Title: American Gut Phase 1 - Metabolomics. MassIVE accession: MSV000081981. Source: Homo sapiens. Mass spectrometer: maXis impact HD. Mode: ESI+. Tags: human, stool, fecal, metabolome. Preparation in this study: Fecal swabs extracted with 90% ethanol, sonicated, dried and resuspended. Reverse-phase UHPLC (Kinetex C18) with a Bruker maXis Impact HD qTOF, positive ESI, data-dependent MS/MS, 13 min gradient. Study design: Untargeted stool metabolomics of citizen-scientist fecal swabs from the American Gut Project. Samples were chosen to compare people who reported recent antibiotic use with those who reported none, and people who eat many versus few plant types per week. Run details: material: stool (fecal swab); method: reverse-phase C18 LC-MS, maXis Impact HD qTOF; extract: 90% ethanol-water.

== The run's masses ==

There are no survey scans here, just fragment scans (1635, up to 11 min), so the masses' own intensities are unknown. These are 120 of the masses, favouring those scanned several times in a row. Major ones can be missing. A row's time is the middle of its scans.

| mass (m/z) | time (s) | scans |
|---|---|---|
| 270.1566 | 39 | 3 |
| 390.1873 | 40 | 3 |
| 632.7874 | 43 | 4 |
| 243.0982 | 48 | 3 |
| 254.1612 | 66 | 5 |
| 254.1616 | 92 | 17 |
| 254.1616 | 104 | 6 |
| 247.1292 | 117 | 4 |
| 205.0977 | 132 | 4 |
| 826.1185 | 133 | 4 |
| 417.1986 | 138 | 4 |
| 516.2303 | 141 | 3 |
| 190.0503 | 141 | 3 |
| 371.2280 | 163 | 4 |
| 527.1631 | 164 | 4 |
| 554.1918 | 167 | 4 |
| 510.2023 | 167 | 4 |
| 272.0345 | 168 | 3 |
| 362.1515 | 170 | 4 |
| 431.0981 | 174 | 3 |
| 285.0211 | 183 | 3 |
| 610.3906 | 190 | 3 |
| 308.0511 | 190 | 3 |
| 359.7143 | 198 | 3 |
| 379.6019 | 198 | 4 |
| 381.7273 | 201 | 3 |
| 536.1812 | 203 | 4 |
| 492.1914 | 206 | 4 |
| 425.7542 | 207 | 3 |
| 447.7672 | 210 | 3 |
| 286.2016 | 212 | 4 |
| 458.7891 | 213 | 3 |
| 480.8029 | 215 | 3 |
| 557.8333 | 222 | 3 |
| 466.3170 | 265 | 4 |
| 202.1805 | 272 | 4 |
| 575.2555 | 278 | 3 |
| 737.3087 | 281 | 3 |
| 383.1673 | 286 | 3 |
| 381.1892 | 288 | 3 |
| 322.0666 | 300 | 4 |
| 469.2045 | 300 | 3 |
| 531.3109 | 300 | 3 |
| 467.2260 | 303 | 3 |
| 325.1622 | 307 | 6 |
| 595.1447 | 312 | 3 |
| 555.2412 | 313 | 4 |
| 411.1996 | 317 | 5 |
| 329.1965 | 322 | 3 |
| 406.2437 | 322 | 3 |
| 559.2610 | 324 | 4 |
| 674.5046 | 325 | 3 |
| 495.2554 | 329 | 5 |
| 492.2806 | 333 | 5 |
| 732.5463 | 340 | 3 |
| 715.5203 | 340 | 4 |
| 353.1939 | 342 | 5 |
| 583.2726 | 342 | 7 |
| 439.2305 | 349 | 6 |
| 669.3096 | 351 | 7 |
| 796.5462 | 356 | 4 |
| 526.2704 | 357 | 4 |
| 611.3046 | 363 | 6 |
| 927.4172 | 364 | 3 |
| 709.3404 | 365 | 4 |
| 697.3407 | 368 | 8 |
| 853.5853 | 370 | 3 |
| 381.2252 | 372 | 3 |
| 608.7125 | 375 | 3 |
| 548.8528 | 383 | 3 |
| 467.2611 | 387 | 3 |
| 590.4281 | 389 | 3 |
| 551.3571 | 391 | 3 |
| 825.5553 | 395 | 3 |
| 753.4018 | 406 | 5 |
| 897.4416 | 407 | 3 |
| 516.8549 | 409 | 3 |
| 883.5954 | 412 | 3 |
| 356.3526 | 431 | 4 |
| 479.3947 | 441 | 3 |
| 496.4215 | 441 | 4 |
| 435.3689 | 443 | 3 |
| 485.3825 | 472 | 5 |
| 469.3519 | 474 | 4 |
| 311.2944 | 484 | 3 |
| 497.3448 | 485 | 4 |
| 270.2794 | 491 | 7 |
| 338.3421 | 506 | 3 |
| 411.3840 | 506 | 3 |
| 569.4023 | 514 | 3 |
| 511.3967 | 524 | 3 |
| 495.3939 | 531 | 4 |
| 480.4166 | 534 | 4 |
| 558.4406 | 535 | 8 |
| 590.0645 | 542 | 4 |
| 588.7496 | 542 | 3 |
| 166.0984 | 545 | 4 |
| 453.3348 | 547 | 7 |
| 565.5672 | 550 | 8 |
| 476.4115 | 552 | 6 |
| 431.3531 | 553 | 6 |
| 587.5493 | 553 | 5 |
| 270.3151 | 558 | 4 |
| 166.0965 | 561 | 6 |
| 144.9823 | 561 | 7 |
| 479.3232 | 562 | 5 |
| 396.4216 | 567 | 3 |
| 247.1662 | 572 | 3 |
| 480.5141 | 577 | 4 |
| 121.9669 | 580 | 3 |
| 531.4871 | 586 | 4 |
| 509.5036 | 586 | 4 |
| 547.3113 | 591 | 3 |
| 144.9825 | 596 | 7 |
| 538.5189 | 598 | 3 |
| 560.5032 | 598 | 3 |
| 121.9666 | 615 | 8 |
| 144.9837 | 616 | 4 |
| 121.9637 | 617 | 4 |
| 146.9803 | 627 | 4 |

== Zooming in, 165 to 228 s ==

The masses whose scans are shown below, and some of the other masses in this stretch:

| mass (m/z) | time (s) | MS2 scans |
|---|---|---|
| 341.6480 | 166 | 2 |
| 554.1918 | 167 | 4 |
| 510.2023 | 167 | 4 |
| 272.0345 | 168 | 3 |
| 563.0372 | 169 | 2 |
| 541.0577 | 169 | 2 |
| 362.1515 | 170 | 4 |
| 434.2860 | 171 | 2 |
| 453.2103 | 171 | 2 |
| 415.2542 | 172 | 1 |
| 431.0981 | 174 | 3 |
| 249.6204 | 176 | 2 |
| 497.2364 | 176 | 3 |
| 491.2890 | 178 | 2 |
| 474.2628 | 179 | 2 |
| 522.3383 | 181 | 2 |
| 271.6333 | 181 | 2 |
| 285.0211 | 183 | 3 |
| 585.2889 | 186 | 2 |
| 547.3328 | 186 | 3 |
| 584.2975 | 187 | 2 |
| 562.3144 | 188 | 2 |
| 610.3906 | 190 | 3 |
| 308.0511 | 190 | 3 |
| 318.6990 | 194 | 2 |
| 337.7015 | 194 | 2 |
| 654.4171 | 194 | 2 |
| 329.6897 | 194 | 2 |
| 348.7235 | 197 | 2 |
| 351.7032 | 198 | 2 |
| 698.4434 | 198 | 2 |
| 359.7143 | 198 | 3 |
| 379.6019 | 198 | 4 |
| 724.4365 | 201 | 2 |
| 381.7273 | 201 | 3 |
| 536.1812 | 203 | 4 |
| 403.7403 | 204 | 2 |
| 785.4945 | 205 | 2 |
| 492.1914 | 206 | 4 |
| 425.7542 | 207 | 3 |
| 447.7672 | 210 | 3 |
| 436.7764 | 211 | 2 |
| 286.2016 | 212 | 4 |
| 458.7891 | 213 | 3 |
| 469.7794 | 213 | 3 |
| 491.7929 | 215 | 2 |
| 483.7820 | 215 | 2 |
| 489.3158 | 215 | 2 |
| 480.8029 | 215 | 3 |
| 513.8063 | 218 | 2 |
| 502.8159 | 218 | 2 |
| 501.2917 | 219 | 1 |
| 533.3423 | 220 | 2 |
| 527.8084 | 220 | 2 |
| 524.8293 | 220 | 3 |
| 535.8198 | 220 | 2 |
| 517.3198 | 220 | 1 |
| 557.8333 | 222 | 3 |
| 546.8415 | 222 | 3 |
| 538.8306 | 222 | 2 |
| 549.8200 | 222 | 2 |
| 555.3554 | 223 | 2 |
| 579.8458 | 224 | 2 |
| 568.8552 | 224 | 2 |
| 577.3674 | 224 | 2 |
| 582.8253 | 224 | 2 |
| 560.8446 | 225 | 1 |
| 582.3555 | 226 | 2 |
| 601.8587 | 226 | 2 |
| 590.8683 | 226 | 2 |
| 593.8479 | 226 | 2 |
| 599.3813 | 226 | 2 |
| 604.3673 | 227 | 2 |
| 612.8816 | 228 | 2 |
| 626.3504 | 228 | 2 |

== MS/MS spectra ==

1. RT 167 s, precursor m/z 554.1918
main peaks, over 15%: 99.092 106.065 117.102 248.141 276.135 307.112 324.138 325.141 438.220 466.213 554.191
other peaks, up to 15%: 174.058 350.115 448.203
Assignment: Assigned ions: 466.213 C21H32N5O5S+, 276.135 C14H18N3O3+, 106.065 C7H8N+. Likely formula C23H31N5O9S ([M+H]+, ion C23H32N5O9S+).
Structure candidates for C23H31N5O9S [M+H]+, most likely first:
  CCN(CCNC(=O)NC(C(=O)NC(C(=O)O)C1NC(C(=O)O)C(C)(C)S1)c1ccccc1)C(=O)C(=O)O, p=0.28
  none of these, p=0.72

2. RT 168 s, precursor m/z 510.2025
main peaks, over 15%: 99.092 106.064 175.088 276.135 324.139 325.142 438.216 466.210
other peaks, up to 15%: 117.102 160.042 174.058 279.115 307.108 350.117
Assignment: Losses from the precursor: CO2 to 466.210. Tentative composition C22H32N5O7S+.

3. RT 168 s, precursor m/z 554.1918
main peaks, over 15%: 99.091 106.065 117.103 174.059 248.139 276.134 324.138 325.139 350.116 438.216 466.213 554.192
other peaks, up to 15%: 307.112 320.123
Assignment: Peaks explained: 276.134 C14H18N3O3+, 106.065 C7H8N+. Likely formula C23H31N5O9S ([M+H]+, ion C23H32N5O9S+). Likely class: Carboxylic acids and derivatives.
Structure candidates for C23H31N5O9S [M+H]+, most likely first:
  CCN(CCNC(=O)NC(C(=O)NC(C(=O)O)C1NC(C(=O)O)C(C)(C)S1)c1ccccc1)C(=O)C(=O)O, p=0.28
  none of these, p=0.72

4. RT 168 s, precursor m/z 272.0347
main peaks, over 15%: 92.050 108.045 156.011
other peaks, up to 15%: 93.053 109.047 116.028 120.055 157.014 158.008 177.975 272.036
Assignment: Small ions: 108.045 C6H6NO+, 92.050 C6H6N+. Tentative formulas, best first: C9H10N3O5S+, score 0.08.

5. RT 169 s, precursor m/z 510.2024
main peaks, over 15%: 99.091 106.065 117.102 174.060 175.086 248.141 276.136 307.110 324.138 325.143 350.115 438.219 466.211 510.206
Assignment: Losses from the precursor: CO2 to 466.211. Tentative composition C22H32N5O7S+.

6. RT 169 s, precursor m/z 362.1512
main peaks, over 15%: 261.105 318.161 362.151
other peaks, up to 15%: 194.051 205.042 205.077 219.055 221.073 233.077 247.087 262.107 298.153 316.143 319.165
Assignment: [M+H]+ of C18H20FN3O4: Levofloxacin, CC1COc2c(N3CCN(C)CC3)c(F)cc3c(=O)c(C(=O)O)cn1c23.
Structure candidates for C18H20FN3O4 [M+H]+, most likely first:
  Levofloxacin, CC1COc2c(N3CCN(C)CC3)c(F)cc3c(=O)c(C(=O)O)cn1c23, p=0.91
  none of these, p=0.09

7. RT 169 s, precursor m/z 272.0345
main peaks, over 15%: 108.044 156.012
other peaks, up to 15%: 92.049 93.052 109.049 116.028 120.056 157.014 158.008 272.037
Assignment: Small ions: 92.049 C6H6N+. Tentative formulas, best first: C9H10N3O5S+, score 0.15.

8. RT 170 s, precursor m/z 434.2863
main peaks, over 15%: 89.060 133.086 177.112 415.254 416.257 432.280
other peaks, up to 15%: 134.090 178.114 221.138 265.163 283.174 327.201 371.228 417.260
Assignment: Small ions: 133.086 C6H13O3+, 89.060 C4H9O2+. Often a marker: 133.086 (polyethylene glycol unit), 89.060 (polyethylene glycol unit); isomers are possible.

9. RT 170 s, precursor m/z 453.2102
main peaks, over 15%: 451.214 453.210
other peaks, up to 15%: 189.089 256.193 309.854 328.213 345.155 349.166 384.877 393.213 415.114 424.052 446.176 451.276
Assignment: The ion is C18H38KO10+. Another ion of the same compound would help confirm this.

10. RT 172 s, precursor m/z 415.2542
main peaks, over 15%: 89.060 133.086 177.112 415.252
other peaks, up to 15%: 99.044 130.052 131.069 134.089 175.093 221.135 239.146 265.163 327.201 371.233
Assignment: Putatively Nonaethylene glycol (C18H38O10, [M+H]+): OCCOCCOCCOCCOCCOCCOCCOCCOCCO

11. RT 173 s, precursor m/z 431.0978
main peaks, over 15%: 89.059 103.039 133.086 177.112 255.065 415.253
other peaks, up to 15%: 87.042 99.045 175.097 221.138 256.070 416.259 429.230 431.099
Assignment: Losses from the precursor: C6H8O6 to 255.065. Tentative composition C21H19O10+.
Structure candidates for C21H18O10 [M+H]+, most likely first:
  daidzein-7-o-glucuronide, O=C(O)C1OC(Oc2ccc3c(=O)c(-c4ccc(O)cc4)coc3c2)C(O)C(O)C1O, p=0.18
  none of these, p=0.82

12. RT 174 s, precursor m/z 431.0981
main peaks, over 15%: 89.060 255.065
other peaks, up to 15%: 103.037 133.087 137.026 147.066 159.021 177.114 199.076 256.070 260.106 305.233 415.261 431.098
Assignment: Losses from the precursor: C6H8O6 to 255.065. Small ions: 89.060 C4H9O2+. Often a marker: 89.060 (polyethylene glycol unit); isomers are possible.

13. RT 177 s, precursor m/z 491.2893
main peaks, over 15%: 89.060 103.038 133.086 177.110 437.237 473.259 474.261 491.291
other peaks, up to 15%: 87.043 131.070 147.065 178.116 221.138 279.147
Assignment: Tentative composition C28H44O5P+. The call may need more than this one scan.

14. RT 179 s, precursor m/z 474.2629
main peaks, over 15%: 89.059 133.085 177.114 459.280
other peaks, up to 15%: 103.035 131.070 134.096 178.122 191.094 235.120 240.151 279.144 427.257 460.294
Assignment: Small ions: 134.096 C9H12N+, 131.070 C6H11O3+, 89.059 C4H9O2+. Often a marker: 89.059 (polyethylene glycol unit); isomers are possible.

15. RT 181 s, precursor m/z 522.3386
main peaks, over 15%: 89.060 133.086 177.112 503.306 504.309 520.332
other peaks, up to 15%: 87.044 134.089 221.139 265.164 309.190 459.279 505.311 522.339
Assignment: Small ions: 133.086 C6H13O3+, 89.060 C4H9O2+. Often a marker: 133.086 (polyethylene glycol unit), 89.060 (polyethylene glycol unit); isomers are possible.

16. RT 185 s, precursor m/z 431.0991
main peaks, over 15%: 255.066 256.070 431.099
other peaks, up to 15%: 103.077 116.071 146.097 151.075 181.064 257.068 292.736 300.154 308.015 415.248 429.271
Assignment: Losses from the precursor: C6H8O6 to 255.066. Small ions: 116.071 C5H10NO2+.

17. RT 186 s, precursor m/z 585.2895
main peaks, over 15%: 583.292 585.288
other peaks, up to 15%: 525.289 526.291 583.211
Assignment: Tentative composition C24H50KO13+. Another ion of the same compound would help confirm this. Much of the strong signal is not assigned to this ion.

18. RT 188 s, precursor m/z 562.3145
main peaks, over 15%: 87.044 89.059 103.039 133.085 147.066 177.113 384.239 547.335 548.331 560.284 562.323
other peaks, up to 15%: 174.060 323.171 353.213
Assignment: Small ions: 103.039 C4H7O3+, 89.059 C4H9O2+, 87.044 C4H7O2+. Often a marker: 89.059 (polyethylene glycol unit); isomers are possible.

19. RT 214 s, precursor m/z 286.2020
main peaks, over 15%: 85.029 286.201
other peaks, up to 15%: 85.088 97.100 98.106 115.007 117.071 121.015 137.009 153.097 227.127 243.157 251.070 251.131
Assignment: The ion is C15H28NO4+. Likely class: Fatty Acyls.

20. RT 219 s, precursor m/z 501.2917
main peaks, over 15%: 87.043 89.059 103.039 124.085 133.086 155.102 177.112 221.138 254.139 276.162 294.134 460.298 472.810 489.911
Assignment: Tentative composition C22H45O12+.

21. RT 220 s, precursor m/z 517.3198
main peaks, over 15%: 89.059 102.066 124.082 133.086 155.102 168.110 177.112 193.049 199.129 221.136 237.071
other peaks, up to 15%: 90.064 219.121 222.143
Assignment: Assigned ions: 177.112 C8H17O4+, 133.086 C6H13O3+, 89.059 C4H9O2+. Tentative composition C23H49O12+.
Structure candidates for C23H48O12 [M+H]+, most likely first:
  COCCOCCOCCOCCOCCOCCOCCOCCOCCOCCOCCO, p=0.42
  none of these, p=0.58

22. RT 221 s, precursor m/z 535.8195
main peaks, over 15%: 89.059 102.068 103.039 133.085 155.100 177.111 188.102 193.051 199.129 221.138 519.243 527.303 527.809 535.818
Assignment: Small ions: 103.039 C4H7O3+, 89.059 C4H9O2+. Often a marker: 89.059 (polyethylene glycol unit); isomers are possible.

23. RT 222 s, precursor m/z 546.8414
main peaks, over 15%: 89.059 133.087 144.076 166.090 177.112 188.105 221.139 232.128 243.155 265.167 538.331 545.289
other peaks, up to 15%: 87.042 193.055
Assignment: Small ions: 144.076 C5H10N3O2+, 89.059 C4H9O2+. Often a marker: 89.059 (polyethylene glycol unit); isomers are possible.

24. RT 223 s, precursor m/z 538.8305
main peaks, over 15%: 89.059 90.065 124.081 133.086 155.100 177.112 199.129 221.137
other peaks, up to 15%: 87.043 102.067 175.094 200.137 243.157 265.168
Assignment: Small ions: 133.086 C6H13O3+, 89.059 C4H9O2+, 87.043 C4H7O2+. Often a marker: 133.086 (polyethylene glycol unit), 89.059 (polyethylene glycol unit); isomers are possible.

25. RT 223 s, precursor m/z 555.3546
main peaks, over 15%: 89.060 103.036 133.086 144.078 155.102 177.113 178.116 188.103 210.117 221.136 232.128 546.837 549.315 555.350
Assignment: Tentative composition C30H51O9+. This scan alone may not settle the call.

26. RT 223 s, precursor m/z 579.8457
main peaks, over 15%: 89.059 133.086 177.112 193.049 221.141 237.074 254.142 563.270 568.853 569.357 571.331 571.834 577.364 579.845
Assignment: Small ions: 133.086 C6H13O3+, 89.059 C4H9O2+. Often a marker: 133.086 (polyethylene glycol unit), 89.059 (polyethylene glycol unit); isomers are possible.

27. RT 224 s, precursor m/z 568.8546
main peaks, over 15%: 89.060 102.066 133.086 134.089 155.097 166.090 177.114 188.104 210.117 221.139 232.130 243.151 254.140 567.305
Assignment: Small ions: 133.086 C6H13O3+, 89.060 C4H9O2+. Often a marker: 133.086 (polyethylene glycol unit), 89.060 (polyethylene glycol unit); isomers are possible.

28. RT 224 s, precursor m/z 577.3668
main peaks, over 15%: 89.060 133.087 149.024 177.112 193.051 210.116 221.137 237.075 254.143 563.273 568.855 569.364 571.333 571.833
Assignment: Small ions: 133.087 C6H13O3+, 89.060 C4H9O2+. Often a marker: 133.087 (polyethylene glycol unit), 89.060 (polyethylene glycol unit); isomers are possible.

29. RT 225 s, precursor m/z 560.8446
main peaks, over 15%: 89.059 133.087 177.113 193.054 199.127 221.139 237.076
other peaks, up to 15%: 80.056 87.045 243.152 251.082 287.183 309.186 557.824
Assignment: Small ions: 89.059 C4H9O2+, 87.045 C4H7O2+. Often a marker: 89.059 (polyethylene glycol unit); isomers are possible.

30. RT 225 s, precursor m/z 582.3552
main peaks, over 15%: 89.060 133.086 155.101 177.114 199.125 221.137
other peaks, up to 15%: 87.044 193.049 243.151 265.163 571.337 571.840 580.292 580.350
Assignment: Small ions: 89.060 C4H9O2+, 87.044 C4H7O2+. Often a marker: 89.060 (polyethylene glycol unit); isomers are possible. Tentative formulas, best first: C31H53NO7P+, score 0.31.

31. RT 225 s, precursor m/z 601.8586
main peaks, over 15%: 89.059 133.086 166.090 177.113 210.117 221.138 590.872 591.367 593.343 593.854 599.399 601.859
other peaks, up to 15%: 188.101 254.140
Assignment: Small ions: 133.086 C6H13O3+, 89.059 C4H9O2+. Often a marker: 133.086 (polyethylene glycol unit), 89.059 (polyethylene glycol unit); isomers are possible.

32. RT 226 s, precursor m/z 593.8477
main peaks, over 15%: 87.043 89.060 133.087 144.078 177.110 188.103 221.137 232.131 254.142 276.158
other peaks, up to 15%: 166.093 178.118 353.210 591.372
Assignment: Small ions: 89.060 C4H9O2+, 87.043 C4H7O2+. Often a marker: 89.060 (polyethylene glycol unit); isomers are possible.

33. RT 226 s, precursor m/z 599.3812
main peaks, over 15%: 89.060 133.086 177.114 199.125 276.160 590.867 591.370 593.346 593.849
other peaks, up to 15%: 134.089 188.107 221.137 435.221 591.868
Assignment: Small ions: 89.060 C4H9O2+. Often a marker: 89.060 (polyethylene glycol unit); isomers are possible.

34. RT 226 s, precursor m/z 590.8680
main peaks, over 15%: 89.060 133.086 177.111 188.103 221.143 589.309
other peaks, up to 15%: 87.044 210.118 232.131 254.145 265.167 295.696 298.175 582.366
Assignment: Small ions: 133.086 C6H13O3+, 89.060 C4H9O2+, 87.044 C4H7O2+. Often a marker: 133.086 (polyethylene glycol unit), 89.060 (polyethylene glycol unit); isomers are possible.

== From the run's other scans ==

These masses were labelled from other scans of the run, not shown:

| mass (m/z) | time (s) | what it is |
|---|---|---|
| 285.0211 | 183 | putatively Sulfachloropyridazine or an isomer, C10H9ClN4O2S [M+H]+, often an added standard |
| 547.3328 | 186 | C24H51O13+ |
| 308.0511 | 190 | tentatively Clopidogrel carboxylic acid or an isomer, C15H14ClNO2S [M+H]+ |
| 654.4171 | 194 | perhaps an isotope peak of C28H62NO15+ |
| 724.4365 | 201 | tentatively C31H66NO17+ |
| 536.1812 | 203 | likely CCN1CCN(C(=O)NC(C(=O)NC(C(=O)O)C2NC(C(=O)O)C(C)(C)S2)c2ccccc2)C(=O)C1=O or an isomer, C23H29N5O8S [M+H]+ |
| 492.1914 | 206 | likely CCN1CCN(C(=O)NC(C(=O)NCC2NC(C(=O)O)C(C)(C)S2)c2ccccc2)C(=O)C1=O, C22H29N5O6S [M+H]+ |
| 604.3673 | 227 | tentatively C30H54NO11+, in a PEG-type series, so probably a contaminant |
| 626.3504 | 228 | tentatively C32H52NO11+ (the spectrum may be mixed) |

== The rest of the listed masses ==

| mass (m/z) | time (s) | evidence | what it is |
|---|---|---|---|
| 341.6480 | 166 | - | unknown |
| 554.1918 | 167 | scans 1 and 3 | probably C23H31N5O9S [M+H]+ |
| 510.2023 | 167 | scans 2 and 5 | tentatively C22H32N5O7S+ |
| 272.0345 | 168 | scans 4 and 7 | unknown |
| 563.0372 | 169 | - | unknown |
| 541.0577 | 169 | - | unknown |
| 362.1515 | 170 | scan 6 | Levofloxacin, C18H20FN3O4 [M+H]+ |
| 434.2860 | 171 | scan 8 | unknown |
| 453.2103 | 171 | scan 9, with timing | probably [M+K]+ of the molecule that gives 415.2542 (putatively Nonaethylene glycol), usually a lab contaminant |
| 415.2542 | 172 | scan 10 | putatively Nonaethylene glycol, C18H38O10 [M+H]+, usually a lab contaminant |
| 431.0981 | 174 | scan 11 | tentatively C21H19O10+ |
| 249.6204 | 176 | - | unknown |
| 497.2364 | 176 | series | likely an ethoxylated polymer, in a series 44.026 Da apart in neutral mass |
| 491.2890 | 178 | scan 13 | tentatively C28H44O5P+ |
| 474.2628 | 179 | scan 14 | unknown |
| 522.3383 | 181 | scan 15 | unknown |
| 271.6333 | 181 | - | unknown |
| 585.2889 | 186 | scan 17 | tentatively C24H50KO13+ (the spectrum may be mixed) |
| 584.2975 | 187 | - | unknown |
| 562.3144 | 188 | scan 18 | unknown |
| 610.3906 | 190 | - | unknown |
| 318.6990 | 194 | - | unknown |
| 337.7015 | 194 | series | likely an ethoxylated polymer, in a series 44.026 Da apart in neutral mass |
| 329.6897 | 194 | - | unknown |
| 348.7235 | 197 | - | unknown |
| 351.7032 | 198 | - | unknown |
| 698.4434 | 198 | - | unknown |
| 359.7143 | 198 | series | likely an ethoxylated polymer, in a series 44.026 Da apart in neutral mass |
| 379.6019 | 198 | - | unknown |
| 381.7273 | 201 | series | likely an ethoxylated polymer, in a series 44.026 Da apart in neutral mass |
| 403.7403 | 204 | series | likely an ethoxylated polymer, in a series 44.026 Da apart in neutral mass |
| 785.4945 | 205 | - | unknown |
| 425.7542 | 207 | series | likely an ethoxylated polymer, in a series 44.026 Da apart in neutral mass |
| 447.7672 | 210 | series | likely an ethoxylated polymer, in a series 44.026 Da apart in neutral mass |
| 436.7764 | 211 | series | likely an ethoxylated polymer, in a series 44.026 Da apart in neutral mass |
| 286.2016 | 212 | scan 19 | C15H28NO4+ |
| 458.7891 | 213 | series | likely an ethoxylated polymer, in a series 44.026 Da apart in neutral mass |
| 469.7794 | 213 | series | likely an ethoxylated polymer, in a series 44.026 Da apart in neutral mass |
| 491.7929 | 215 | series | likely an ethoxylated polymer, in a series 44.026 Da apart in neutral mass |
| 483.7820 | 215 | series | likely an ethoxylated polymer, in a series 44.026 Da apart in neutral mass |
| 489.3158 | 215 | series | likely an ethoxylated polymer, in a series 44.026 Da apart in neutral mass |
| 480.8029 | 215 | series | likely an ethoxylated polymer, in a series 44.026 Da apart in neutral mass |
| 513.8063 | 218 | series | likely an ethoxylated polymer, in a series 44.026 Da apart in neutral mass |
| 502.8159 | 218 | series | likely an ethoxylated polymer, in a series 44.026 Da apart in neutral mass |
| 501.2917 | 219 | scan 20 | tentatively C22H45O12+ |
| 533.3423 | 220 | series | likely an ethoxylated polymer, in a series 44.026 Da apart in neutral mass |
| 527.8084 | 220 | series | likely an ethoxylated polymer, in a series 44.026 Da apart in neutral mass |
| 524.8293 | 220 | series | likely an ethoxylated polymer, in a series 44.026 Da apart in neutral mass |
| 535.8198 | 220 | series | likely an ethoxylated polymer, in a series 44.026 Da apart in neutral mass |
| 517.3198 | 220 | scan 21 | tentatively C23H49O12+ |
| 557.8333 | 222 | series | likely an ethoxylated polymer, in a series 44.026 Da apart in neutral mass |
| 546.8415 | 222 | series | likely an ethoxylated polymer, in a series 44.026 Da apart in neutral mass |
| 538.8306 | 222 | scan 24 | unknown |
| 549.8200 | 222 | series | likely an ethoxylated polymer, in a series 44.026 Da apart in neutral mass |
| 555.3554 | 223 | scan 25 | tentatively C30H51O9+, in a PEG-type series, so probably a contaminant |
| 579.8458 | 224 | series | likely an ethoxylated polymer, in a series 44.026 Da apart in neutral mass |
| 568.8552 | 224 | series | likely an ethoxylated polymer, in a series 44.026 Da apart in neutral mass |
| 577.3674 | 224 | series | likely an ethoxylated polymer, in a series 44.026 Da apart in neutral mass |
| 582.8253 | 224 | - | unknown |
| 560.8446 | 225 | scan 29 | unknown |
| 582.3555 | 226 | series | likely an ethoxylated polymer, in a series 44.026 Da apart in neutral mass |
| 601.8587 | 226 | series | likely an ethoxylated polymer, in a series 44.026 Da apart in neutral mass |
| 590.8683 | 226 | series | likely an ethoxylated polymer, in a series 44.026 Da apart in neutral mass |
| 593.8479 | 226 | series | likely an ethoxylated polymer, in a series 44.026 Da apart in neutral mass |
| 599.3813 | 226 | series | likely an ethoxylated polymer, in a series 44.026 Da apart in neutral mass |
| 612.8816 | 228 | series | likely an ethoxylated polymer, in a series 44.026 Da apart in neutral mass |

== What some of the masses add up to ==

- At 172 s, 2 masses probably come from one molecule, putatively Nonaethylene glycol (C18H38O10), usually a lab contaminant: 415.2542 [M+H]+ and 453.2103 [M+K]+.